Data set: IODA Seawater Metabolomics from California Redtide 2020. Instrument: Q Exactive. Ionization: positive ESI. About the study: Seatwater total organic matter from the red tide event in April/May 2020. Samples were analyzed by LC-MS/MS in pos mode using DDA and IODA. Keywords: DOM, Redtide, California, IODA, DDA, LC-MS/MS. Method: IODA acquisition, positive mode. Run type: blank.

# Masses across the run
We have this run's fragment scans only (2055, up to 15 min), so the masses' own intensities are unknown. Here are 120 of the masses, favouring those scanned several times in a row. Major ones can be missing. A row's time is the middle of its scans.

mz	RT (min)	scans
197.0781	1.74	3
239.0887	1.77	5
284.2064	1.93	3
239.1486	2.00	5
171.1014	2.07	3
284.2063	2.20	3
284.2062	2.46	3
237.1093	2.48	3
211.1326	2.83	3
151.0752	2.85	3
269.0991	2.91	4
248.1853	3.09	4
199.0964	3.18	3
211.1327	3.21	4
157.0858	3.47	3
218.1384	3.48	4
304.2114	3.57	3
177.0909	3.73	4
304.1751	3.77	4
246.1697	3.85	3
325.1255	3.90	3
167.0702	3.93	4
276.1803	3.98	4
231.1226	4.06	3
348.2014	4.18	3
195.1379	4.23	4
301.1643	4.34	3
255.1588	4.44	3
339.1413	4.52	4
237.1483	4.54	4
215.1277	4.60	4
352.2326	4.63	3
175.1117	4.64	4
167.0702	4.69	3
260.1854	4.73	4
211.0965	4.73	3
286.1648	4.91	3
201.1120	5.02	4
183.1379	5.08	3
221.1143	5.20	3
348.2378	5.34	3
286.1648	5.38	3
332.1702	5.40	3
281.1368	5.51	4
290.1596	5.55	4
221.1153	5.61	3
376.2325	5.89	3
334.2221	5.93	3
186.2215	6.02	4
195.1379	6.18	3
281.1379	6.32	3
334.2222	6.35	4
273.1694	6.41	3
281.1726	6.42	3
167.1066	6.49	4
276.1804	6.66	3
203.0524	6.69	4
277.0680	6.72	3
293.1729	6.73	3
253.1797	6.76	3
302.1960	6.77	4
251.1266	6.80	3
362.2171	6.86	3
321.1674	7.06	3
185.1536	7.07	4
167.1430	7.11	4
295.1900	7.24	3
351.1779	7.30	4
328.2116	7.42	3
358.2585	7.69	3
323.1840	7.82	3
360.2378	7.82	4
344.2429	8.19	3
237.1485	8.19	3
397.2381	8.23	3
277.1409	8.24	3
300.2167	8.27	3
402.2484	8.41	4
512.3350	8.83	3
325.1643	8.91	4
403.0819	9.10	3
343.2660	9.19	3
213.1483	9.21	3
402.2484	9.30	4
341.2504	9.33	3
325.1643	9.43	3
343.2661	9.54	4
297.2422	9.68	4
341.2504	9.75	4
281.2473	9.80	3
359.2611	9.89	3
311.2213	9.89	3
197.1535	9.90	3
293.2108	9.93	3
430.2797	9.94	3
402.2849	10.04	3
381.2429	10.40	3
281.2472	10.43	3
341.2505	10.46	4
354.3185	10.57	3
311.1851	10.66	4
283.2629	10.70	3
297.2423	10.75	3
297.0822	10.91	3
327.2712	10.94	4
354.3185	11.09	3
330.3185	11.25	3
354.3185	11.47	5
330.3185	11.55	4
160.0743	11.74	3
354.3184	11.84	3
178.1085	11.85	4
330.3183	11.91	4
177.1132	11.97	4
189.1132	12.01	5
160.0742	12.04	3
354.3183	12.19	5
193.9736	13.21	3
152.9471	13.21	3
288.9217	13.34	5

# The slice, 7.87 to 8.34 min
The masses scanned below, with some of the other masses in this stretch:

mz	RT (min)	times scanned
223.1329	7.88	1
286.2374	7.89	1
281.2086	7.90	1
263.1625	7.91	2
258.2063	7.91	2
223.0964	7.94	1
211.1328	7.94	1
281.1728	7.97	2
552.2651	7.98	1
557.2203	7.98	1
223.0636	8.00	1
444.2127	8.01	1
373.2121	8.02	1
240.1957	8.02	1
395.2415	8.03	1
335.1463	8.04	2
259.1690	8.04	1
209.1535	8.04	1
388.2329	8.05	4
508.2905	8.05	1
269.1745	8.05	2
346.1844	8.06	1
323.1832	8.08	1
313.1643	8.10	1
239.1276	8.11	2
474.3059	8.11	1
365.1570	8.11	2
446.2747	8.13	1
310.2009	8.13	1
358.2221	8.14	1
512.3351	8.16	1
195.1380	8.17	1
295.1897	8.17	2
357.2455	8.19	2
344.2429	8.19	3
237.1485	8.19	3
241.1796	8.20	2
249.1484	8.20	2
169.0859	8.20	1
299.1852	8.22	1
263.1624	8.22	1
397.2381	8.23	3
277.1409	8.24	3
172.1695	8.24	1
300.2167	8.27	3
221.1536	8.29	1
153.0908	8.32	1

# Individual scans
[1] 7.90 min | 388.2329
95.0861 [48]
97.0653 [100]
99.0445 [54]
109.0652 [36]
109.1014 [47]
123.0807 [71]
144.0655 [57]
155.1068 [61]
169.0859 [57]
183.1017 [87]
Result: Best ion formula, uncertain: C19H34NO7+. Estimated probability 0.59.
Annotated peaks:
m/z 95.0861 C7H11+
m/z 97.0653 C6H9O+
m/z 99.0445 C5H7O2+
m/z 109.0652 C7H9O+
m/z 109.1014 C8H13+
m/z 155.1068 C9H15O2+
m/z 169.0859 C9H13O3+
m/z 183.1017 C10H15O3+

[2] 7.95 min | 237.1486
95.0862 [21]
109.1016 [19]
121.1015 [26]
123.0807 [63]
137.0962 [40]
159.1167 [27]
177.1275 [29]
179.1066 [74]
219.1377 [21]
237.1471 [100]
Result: Level 3: related to the [M+H]+ ion of Walleminone, C=C1CC(O)C(O)C(C)C(=O)CC2C1CC2(C)C, with -CH4 (-16.0313 Da). Likely C14H20O3, observed as [M+H]+. The link is tentative.
Annotated peaks:
m/z 95.0862 C7H11+
m/z 109.1016 C8H13+
m/z 159.1167 C12H15+
m/z 179.1066 C11H15O2+
m/z 237.1471 precursor

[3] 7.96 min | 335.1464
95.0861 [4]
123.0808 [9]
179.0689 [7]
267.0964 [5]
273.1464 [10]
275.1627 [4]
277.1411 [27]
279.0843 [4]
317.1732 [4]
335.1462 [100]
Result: Best ion formula, uncertain: C16H24NaO6+. Estimated probability 0.79.
Annotated peaks:
m/z 95.0861 C7H11+
m/z 179.0689 C8H12NaO3+
m/z 273.1464 C15H22NaO3+
m/z 277.1411 C14H22NaO4+
m/z 279.0843 C12H16NaO6+
m/z 335.1462 precursor

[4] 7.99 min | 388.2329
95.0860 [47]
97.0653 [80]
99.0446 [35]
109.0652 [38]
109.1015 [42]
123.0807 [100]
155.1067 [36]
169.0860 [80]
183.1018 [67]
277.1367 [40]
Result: Best ion formula, uncertain: C19H34NO7+. Estimated probability 0.59.
Annotated peaks:
m/z 95.0860 C7H11+
m/z 97.0653 C6H9O+
m/z 99.0446 C5H7O2+
m/z 109.0652 C7H9O+
m/z 109.1015 C8H13+
m/z 155.1067 C9H15O2+
m/z 169.0860 C9H13O3+
m/z 183.1018 C10H15O3+

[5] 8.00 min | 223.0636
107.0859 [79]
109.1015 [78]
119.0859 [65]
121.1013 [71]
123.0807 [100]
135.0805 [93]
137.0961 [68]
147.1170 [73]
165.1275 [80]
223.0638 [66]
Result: Low-mass fragments fit 119.0859 C9H11+, 107.0859 C8H11+.

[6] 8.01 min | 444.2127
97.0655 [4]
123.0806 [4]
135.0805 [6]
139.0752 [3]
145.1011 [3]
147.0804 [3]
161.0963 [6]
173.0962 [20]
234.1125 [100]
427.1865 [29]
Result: Ion formula C23H30N3O6+; adduct and structure open. Estimated probability 1.00. Likely class: Benzene and substituted derivatives.
Annotated peaks:
m/z 97.0655 C6H9O+
m/z 161.0963 C11H13O+
m/z 173.0962 C12H13O+
m/z 234.1125 C13H16NO3+
m/z 427.1865 C23H27N2O6+

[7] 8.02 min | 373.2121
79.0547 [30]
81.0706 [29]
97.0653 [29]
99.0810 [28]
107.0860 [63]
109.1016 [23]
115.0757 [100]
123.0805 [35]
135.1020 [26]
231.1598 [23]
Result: Low-mass fragments fit 135.1020 C6H15O3+, 115.0757 C6H11O2+, 109.1016 C8H13+, 107.0860 C8H11+, 99.0810 C6H11O+, 97.0653 C6H9O+, 81.0706 C6H9+, 79.0547 C6H7+.

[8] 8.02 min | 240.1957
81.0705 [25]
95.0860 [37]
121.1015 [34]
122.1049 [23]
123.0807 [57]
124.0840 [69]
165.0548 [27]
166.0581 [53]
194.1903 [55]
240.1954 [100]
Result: Ion formula C14H26NO2+; adduct and structure open. Estimated probability 0.99.
Annotated peaks:
m/z 81.0705 C6H9+
m/z 95.0860 C7H11+
m/z 194.1903 C13H24N+
m/z 240.1954 precursor

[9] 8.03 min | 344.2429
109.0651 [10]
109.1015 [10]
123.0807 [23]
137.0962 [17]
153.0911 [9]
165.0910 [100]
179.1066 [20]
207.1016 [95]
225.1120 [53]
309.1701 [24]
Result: Ion C18H34NO5+, likely [M+NH4]+ of C18H30O5; structure open. Much of the strong signal is not assigned to this ion.

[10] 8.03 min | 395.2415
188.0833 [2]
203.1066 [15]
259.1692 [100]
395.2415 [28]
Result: Ranked ion formulas (unconfirmed): C22H35O6+ 0.49.

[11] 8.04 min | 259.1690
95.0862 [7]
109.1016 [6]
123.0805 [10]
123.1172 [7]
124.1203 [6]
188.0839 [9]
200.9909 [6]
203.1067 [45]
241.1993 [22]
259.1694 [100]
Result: Ion formula C17H23O2+; adduct and structure open. Estimated probability 0.99.
Annotated peaks:
m/z 95.0862 C7H11+
m/z 109.1016 C8H13+
m/z 123.1172 C9H15+
m/z 188.0839 C12H12O2+•
m/z 203.1067 C13H15O2+
m/z 259.1694 precursor

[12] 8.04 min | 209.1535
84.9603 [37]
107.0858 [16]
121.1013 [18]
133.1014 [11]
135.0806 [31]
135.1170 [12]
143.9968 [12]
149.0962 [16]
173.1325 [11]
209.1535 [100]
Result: Ion formula C13H21O2+; adduct and structure open. Estimated probability 1.00.
Annotated peaks:
m/z 107.0858 C8H11+
m/z 135.1170 C10H15+
m/z 149.0962 C10H13O+
m/z 173.1325 C13H17+
m/z 209.1535 precursor

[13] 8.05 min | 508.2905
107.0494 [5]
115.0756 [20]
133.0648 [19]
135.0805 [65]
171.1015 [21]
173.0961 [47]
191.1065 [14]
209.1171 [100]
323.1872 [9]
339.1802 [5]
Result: Ion C27H42NO8+, likely [M+NH4]+ of C27H38O8; structure open. Estimated probability 0.97. Likely class: Benzene and substituted derivatives.
Annotated peaks:
m/z 107.0494 C7H7O+
m/z 115.0756 C6H11O2+
m/z 133.0648 C9H9O+
m/z 171.1015 C9H15O3+
m/z 173.0961 C12H13O+
m/z 191.1065 C12H15O2+
m/z 209.1171 C12H17O3+
m/z 323.1872 C18H27O5+
m/z 339.1802 C18H27O6+

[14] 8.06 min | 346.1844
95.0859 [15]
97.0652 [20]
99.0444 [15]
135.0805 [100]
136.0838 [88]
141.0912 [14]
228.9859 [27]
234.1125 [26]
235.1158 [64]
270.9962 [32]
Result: Low-mass fragments fit 141.0912 C8H13O2+, 99.0444 C5H7O2+, 97.0652 C6H9O+, 95.0859 C7H11+.

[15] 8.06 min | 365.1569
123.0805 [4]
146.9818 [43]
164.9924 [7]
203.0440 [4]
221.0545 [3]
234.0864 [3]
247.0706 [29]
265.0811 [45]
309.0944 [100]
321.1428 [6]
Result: Best ion formula, uncertain: C17H26NaO7+. This ion alone may not settle the call.

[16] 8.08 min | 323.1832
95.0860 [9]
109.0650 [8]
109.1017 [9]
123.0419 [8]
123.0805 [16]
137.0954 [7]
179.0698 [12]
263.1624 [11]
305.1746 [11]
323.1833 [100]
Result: Neutral losses: H2O to 305.1746, C2H4O2 to 263.1624. Low-mass fragments fit 109.1017 C8H13+, 109.0650 C7H9O+, 95.0860 C7H11+.

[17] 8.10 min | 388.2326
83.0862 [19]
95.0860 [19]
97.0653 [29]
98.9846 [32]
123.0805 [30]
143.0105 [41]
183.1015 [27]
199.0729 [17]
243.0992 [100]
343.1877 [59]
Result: Best ion formula, uncertain: C19H34NO7+. Much of the strong signal is not assigned to this ion.

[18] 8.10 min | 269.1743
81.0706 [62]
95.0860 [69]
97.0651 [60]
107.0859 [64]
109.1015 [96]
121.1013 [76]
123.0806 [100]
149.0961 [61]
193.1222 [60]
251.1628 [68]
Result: Ion formula C15H25O4+; adduct and structure open. Estimated probability 1.00.
Annotated peaks:
m/z 81.0706 C6H9+
m/z 95.0860 C7H11+
m/z 97.0651 C6H9O+
m/z 107.0859 C8H11+
m/z 109.1015 C8H13+
m/z 149.0961 C10H13O+
m/z 193.1222 C12H17O2+

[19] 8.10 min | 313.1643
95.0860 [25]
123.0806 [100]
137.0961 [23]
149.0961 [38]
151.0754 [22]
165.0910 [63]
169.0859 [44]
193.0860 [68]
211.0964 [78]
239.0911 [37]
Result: Ion C16H25O6+, likely [M+H]+ of C16H24O6; structure open. Estimated probability 0.85.
Annotated peaks:
m/z 95.0860 C7H11+
m/z 149.0961 C10H13O+
m/z 151.0754 C9H11O2+
m/z 165.0910 C10H13O2+
m/z 169.0859 C9H13O3+
m/z 193.0860 C11H13O3+
m/z 211.0964 C11H15O4+

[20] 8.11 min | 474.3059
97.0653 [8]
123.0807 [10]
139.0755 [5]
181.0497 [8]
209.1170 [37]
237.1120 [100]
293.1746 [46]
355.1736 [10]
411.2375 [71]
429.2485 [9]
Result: Best ion formula, uncertain: C24H44NO8+. This spectrum alone may not be enough to confirm it. Estimated probability 0.61.
Annotated peaks:
m/z 97.0653 C6H9O+
m/z 139.0755 C8H11O2+
m/z 181.0497 C9H9O4+
m/z 209.1170 C12H17O3+
m/z 237.1120 C13H17O4+
m/z 411.2375 C22H35O7+
m/z 429.2485 C22H37O8+

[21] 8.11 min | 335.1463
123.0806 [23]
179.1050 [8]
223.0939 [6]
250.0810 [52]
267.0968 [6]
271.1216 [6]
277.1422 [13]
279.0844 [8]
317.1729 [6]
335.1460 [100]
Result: Comes out with scan 19, and together they fit one molecule, C16H24O6, as [M+H]+ there and [M+Na]+ here. So this ion is probably C16H24NaO6+.
Annotated peaks:
m/z 179.1050 C9H16NaO2+
m/z 223.0939 C10H16NaO4+
m/z 250.0810 C11H15NaO5+•
m/z 277.1422 C14H22NaO4+
m/z 279.0844 C12H16NaO6+
m/z 335.1460 precursor

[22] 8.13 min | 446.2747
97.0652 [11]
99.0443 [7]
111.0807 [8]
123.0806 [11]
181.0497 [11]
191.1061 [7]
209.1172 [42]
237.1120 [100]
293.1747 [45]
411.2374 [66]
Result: Ion C22H40NO8+, likely [M+NH4]+ of C22H36O8; structure open. Estimated probability 0.77.
Annotated peaks:
m/z 97.0652 C6H9O+
m/z 99.0443 C5H7O2+
m/z 111.0807 C7H11O+
m/z 181.0497 C9H9O4+
m/z 209.1172 C12H17O3+
m/z 237.1120 C13H17O4+
m/z 411.2374 C22H35O7+

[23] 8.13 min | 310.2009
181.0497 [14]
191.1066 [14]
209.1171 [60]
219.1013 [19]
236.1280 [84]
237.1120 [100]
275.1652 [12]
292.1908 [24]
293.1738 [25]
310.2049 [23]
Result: Ion formula C17H28NO4+; adduct and structure open. Estimated probability 0.99.
Annotated peaks:
m/z 181.0497 C9H9O4+
m/z 191.1066 C12H15O2+
m/z 209.1171 C12H17O3+
m/z 236.1280 C13H18NO3+
m/z 237.1120 C13H17O4+
m/z 275.1652 C17H23O3+
m/z 292.1908 C17H26NO3+
m/z 310.2049 precursor

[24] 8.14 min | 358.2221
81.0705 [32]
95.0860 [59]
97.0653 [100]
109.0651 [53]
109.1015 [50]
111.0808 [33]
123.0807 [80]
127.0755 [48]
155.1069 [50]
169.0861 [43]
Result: Ion C18H32NO6+, likely [M+NH4]+ of C18H28O6; structure open. Estimated probability 0.76.
Annotated peaks:
m/z 81.0705 C6H9+
m/z 95.0860 C7H11+
m/z 97.0653 C6H9O+
m/z 109.0651 C7H9O+
m/z 109.1015 C8H13+
m/z 111.0808 C7H11O+
m/z 127.0755 C7H11O2+
m/z 155.1069 C9H15O2+
m/z 169.0861 C9H13O3+

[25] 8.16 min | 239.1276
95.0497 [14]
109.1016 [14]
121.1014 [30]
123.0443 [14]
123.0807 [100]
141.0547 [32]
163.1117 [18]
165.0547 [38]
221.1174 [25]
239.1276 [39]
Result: Ion C13H19O4+, likely [M+H]+ of C13H18O4; structure open. Estimated probability 0.76.
Annotated peaks:
m/z 95.0497 C6H7O+
m/z 109.1016 C8H13+
m/z 123.0443 C7H7O2+
m/z 141.0547 C7H9O3+
m/z 163.1117 C11H15O+
m/z 165.0547 C9H9O3+
m/z 221.1174 C13H17O3+
m/z 239.1276 precursor

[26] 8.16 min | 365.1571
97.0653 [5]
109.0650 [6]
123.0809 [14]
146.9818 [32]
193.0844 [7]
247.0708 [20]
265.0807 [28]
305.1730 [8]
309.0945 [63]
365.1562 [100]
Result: Best ion formula, uncertain: C17H26NaO7+. This ion alone may not settle the call. Estimated probability 0.88.
Annotated peaks:
m/z 97.0653 C6H9O+
m/z 109.0650 C7H9O+
m/z 193.0844 C9H14NaO3+
m/z 309.0945 C13H18NaO7+
m/z 365.1562 precursor

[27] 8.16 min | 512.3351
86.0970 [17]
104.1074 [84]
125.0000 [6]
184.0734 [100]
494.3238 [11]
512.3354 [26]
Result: Tentatively the lipid LPC 16:0;O (C24H50NO8P, [M+H]+). Estimated probability 0.99.
Annotated peaks:
m/z 86.0970 C5H12N+
m/z 104.1074 C5H14NO+
m/z 125.0000 C2H6O4P+
m/z 184.0734 C5H15NO4P+
m/z 494.3238 C24H49NO7P+
m/z 512.3354 precursor

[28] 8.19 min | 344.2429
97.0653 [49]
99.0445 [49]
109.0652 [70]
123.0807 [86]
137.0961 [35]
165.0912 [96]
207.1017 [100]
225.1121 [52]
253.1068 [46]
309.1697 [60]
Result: Ion C18H34NO5+, likely [M+NH4]+ of C18H30O5; structure open. Estimated probability 0.96.
Annotated peaks:
m/z 97.0653 C6H9O+
m/z 99.0445 C5H7O2+
m/z 109.0652 C7H9O+
m/z 165.0912 C10H13O2+

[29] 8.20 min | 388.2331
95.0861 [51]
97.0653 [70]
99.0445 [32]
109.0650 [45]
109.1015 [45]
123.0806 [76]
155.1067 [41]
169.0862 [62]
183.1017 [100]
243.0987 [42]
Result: Best ion formula, uncertain: C19H34NO7+. Estimated probability 0.59.
Annotated peaks:
m/z 95.0861 C7H11+
m/z 97.0653 C6H9O+
m/z 99.0445 C5H7O2+
m/z 109.0650 C7H9O+
m/z 109.1015 C8H13+
m/z 155.1067 C9H15O2+
m/z 169.0862 C9H13O3+
m/z 183.1017 C10H15O3+

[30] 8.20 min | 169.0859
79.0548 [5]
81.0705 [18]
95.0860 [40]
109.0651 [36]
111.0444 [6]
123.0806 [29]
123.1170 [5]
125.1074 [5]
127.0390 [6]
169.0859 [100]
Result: Ion formula C9H13O3+; adduct and structure open. Estimated probability 1.00.
Annotated peaks:
m/z 79.0548 C6H7+
m/z 81.0705 C6H9+
m/z 95.0860 C7H11+
m/z 109.0651 C7H9O+
m/z 111.0444 C6H7O2+
m/z 127.0390 C6H7O3+
m/z 169.0859 precursor

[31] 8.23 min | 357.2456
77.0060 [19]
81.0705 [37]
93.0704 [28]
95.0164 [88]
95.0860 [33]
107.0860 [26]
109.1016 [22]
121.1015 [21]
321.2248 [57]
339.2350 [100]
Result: Formula only (level 4): ion C20H37O3S+; adduct uncertain.
Annotated peaks:
m/z 77.0060 C2H5OS+
m/z 81.0705 C6H9+
m/z 93.0704 C7H9+
m/z 95.0164 C2H7O2S+
m/z 95.0860 C7H11+
m/z 107.0860 C8H11+
m/z 109.1016 C8H13+
m/z 321.2248 C20H33OS+
m/z 339.2350 C20H35O2S+

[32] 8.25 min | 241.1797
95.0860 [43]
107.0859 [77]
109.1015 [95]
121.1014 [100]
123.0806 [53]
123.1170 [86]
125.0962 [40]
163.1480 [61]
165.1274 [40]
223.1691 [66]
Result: Ion C14H25O3+, likely [M+H]+ of C14H24O3; structure open. Estimated probability 0.80.
Annotated peaks:
m/z 95.0860 C7H11+
m/z 107.0859 C8H11+
m/z 109.1015 C8H13+
m/z 123.1170 C9H15+
m/z 125.0962 C8H13O+
m/z 163.1480 C12H19+
m/z 165.1274 C11H17O+
m/z 223.1691 C14H23O2+

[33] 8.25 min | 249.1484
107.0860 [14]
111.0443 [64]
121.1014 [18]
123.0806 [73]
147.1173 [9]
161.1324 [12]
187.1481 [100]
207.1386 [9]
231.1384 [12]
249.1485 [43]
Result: Ion formula C15H21O3+; adduct and structure open. Estimated probability 1.00.
Annotated peaks:
m/z 107.0860 C8H11+
m/z 111.0443 C6H7O2+
m/z 147.1173 C11H15+
m/z 161.1324 C12H17+
m/z 187.1481 C14H19+
m/z 207.1386 C13H19O2+
m/z 231.1384 C15H19O2+
m/z 249.1485 precursor

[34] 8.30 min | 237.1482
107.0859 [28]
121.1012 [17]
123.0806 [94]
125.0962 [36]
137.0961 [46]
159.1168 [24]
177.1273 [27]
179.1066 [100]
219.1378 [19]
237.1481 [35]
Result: Ion C14H21O3+, likely [M+H]+ of C14H20O3; structure open. Estimated probability 0.76.
Annotated peaks:
m/z 107.0859 C8H11+
m/z 125.0962 C8H13O+
m/z 159.1168 C12H15+
m/z 177.1273 C12H17O+
m/z 179.1066 C11H15O2+
m/z 219.1378 C14H19O2+
m/z 237.1481 precursor
Candidates for C14H20O3 [M+H]+, with the chance of each:
CC(=O)C=C(C)C12OOC(C=C1C)CC2(C)C: 34%
CC(=O)C=C(C)C12OC1(C)C1OC1CC2(C)C: 6%
CC(=O)CCCC(C)=CC1CC(C)=CC(=O)O1: 4%
other: 56%

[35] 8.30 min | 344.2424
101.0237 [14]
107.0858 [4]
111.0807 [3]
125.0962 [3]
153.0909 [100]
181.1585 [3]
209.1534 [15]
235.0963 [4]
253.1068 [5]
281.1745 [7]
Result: Ion formula C18H34NO5+; adduct and structure open. Estimated probability 0.97.
Annotated peaks:
m/z 101.0237 C4H5O3+
m/z 153.0909 C9H13O2+
m/z 209.1534 C13H21O2+
m/z 281.1745 C16H25O4+

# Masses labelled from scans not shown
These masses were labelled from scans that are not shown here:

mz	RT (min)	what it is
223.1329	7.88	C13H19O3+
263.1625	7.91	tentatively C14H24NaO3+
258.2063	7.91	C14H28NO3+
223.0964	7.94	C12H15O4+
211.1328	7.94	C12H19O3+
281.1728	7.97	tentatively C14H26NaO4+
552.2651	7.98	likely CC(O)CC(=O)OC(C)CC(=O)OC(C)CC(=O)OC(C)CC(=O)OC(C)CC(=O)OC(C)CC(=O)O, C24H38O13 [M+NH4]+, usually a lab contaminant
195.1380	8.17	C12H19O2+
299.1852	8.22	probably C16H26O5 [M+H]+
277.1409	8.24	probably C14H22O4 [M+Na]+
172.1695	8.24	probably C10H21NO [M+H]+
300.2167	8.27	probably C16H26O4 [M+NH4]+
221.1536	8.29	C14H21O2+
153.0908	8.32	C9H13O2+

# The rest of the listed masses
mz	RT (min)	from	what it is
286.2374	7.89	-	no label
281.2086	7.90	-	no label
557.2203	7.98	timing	probably [M+Na]+ of the molecule that gives 552.2651 (C24H38O13), usually a lab contaminant
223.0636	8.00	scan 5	no label
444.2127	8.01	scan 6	C23H30N3O6+
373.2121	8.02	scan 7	no label
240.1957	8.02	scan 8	C14H26NO2+
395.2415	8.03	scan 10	no label
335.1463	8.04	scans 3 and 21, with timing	probably [M+Na]+ of the molecule that gives 313.1643 (C16H24O6)
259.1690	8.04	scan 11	C17H23O2+
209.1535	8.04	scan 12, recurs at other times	C13H21O2+ (perhaps background, or a peak's tail)
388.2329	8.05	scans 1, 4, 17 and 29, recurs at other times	tentatively C19H34NO7+ (perhaps background, or a peak's tail)
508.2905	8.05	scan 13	probably C27H38O8 [M+NH4]+
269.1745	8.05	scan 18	C15H25O4+
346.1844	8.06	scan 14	no label
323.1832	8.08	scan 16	no label
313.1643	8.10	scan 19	probably C16H24O6 [M+H]+
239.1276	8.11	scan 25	probably C13H18O4 [M+H]+
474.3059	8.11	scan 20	tentatively C24H44NO8+
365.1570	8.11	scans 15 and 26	tentatively C17H26NaO7+
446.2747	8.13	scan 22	probably C22H36O8 [M+NH4]+
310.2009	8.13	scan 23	C17H28NO4+
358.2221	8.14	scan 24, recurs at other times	probably C18H28O6 [M+NH4]+ (perhaps background, or a peak's tail)
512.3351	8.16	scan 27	tentatively LPC 16:0;O, C24H50NO8P [M+H]+
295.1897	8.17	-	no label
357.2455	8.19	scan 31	C20H37O3S+
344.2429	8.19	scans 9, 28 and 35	probably C18H30O5 [M+NH4]+ (the spectrum may be mixed)
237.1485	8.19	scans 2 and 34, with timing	probably [M+H-H2O]+ of the molecule that gives 277.1409 (C14H22O4)
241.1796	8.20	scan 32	probably C14H24O3 [M+H]+
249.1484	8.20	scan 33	C15H21O3+
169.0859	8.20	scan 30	C9H13O3+
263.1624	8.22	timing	probably [M+Na]+ of the molecule that gives 241.1796 (C14H24O3)
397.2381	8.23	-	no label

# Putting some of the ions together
- At 7.98 min, 2 masses probably come from one molecule, likely CC(O)CC(=O)OC(C)CC(=O)OC(C)CC(=O)OC(C)CC(=O)OC(C)CC(=O)OC(C)CC(=O)O (C24H38O13), usually a lab contaminant: 552.2651 [M+NH4]+ and 557.2203 [M+Na]+.
- At 8.10 min, 2 masses probably come from one molecule, C16H24O6: 313.1643 [M+H]+ and 335.1463 [M+Na]+.
- At 8.20 min, 2 masses probably come from one molecule, C14H24O3: 241.1796 [M+H]+ and 263.1624 [M+Na]+.
- At 8.24 min, 2 masses probably come from one molecule, C14H22O4: 277.1409 [M+Na]+ and 237.1485 [M+H-H2O]+.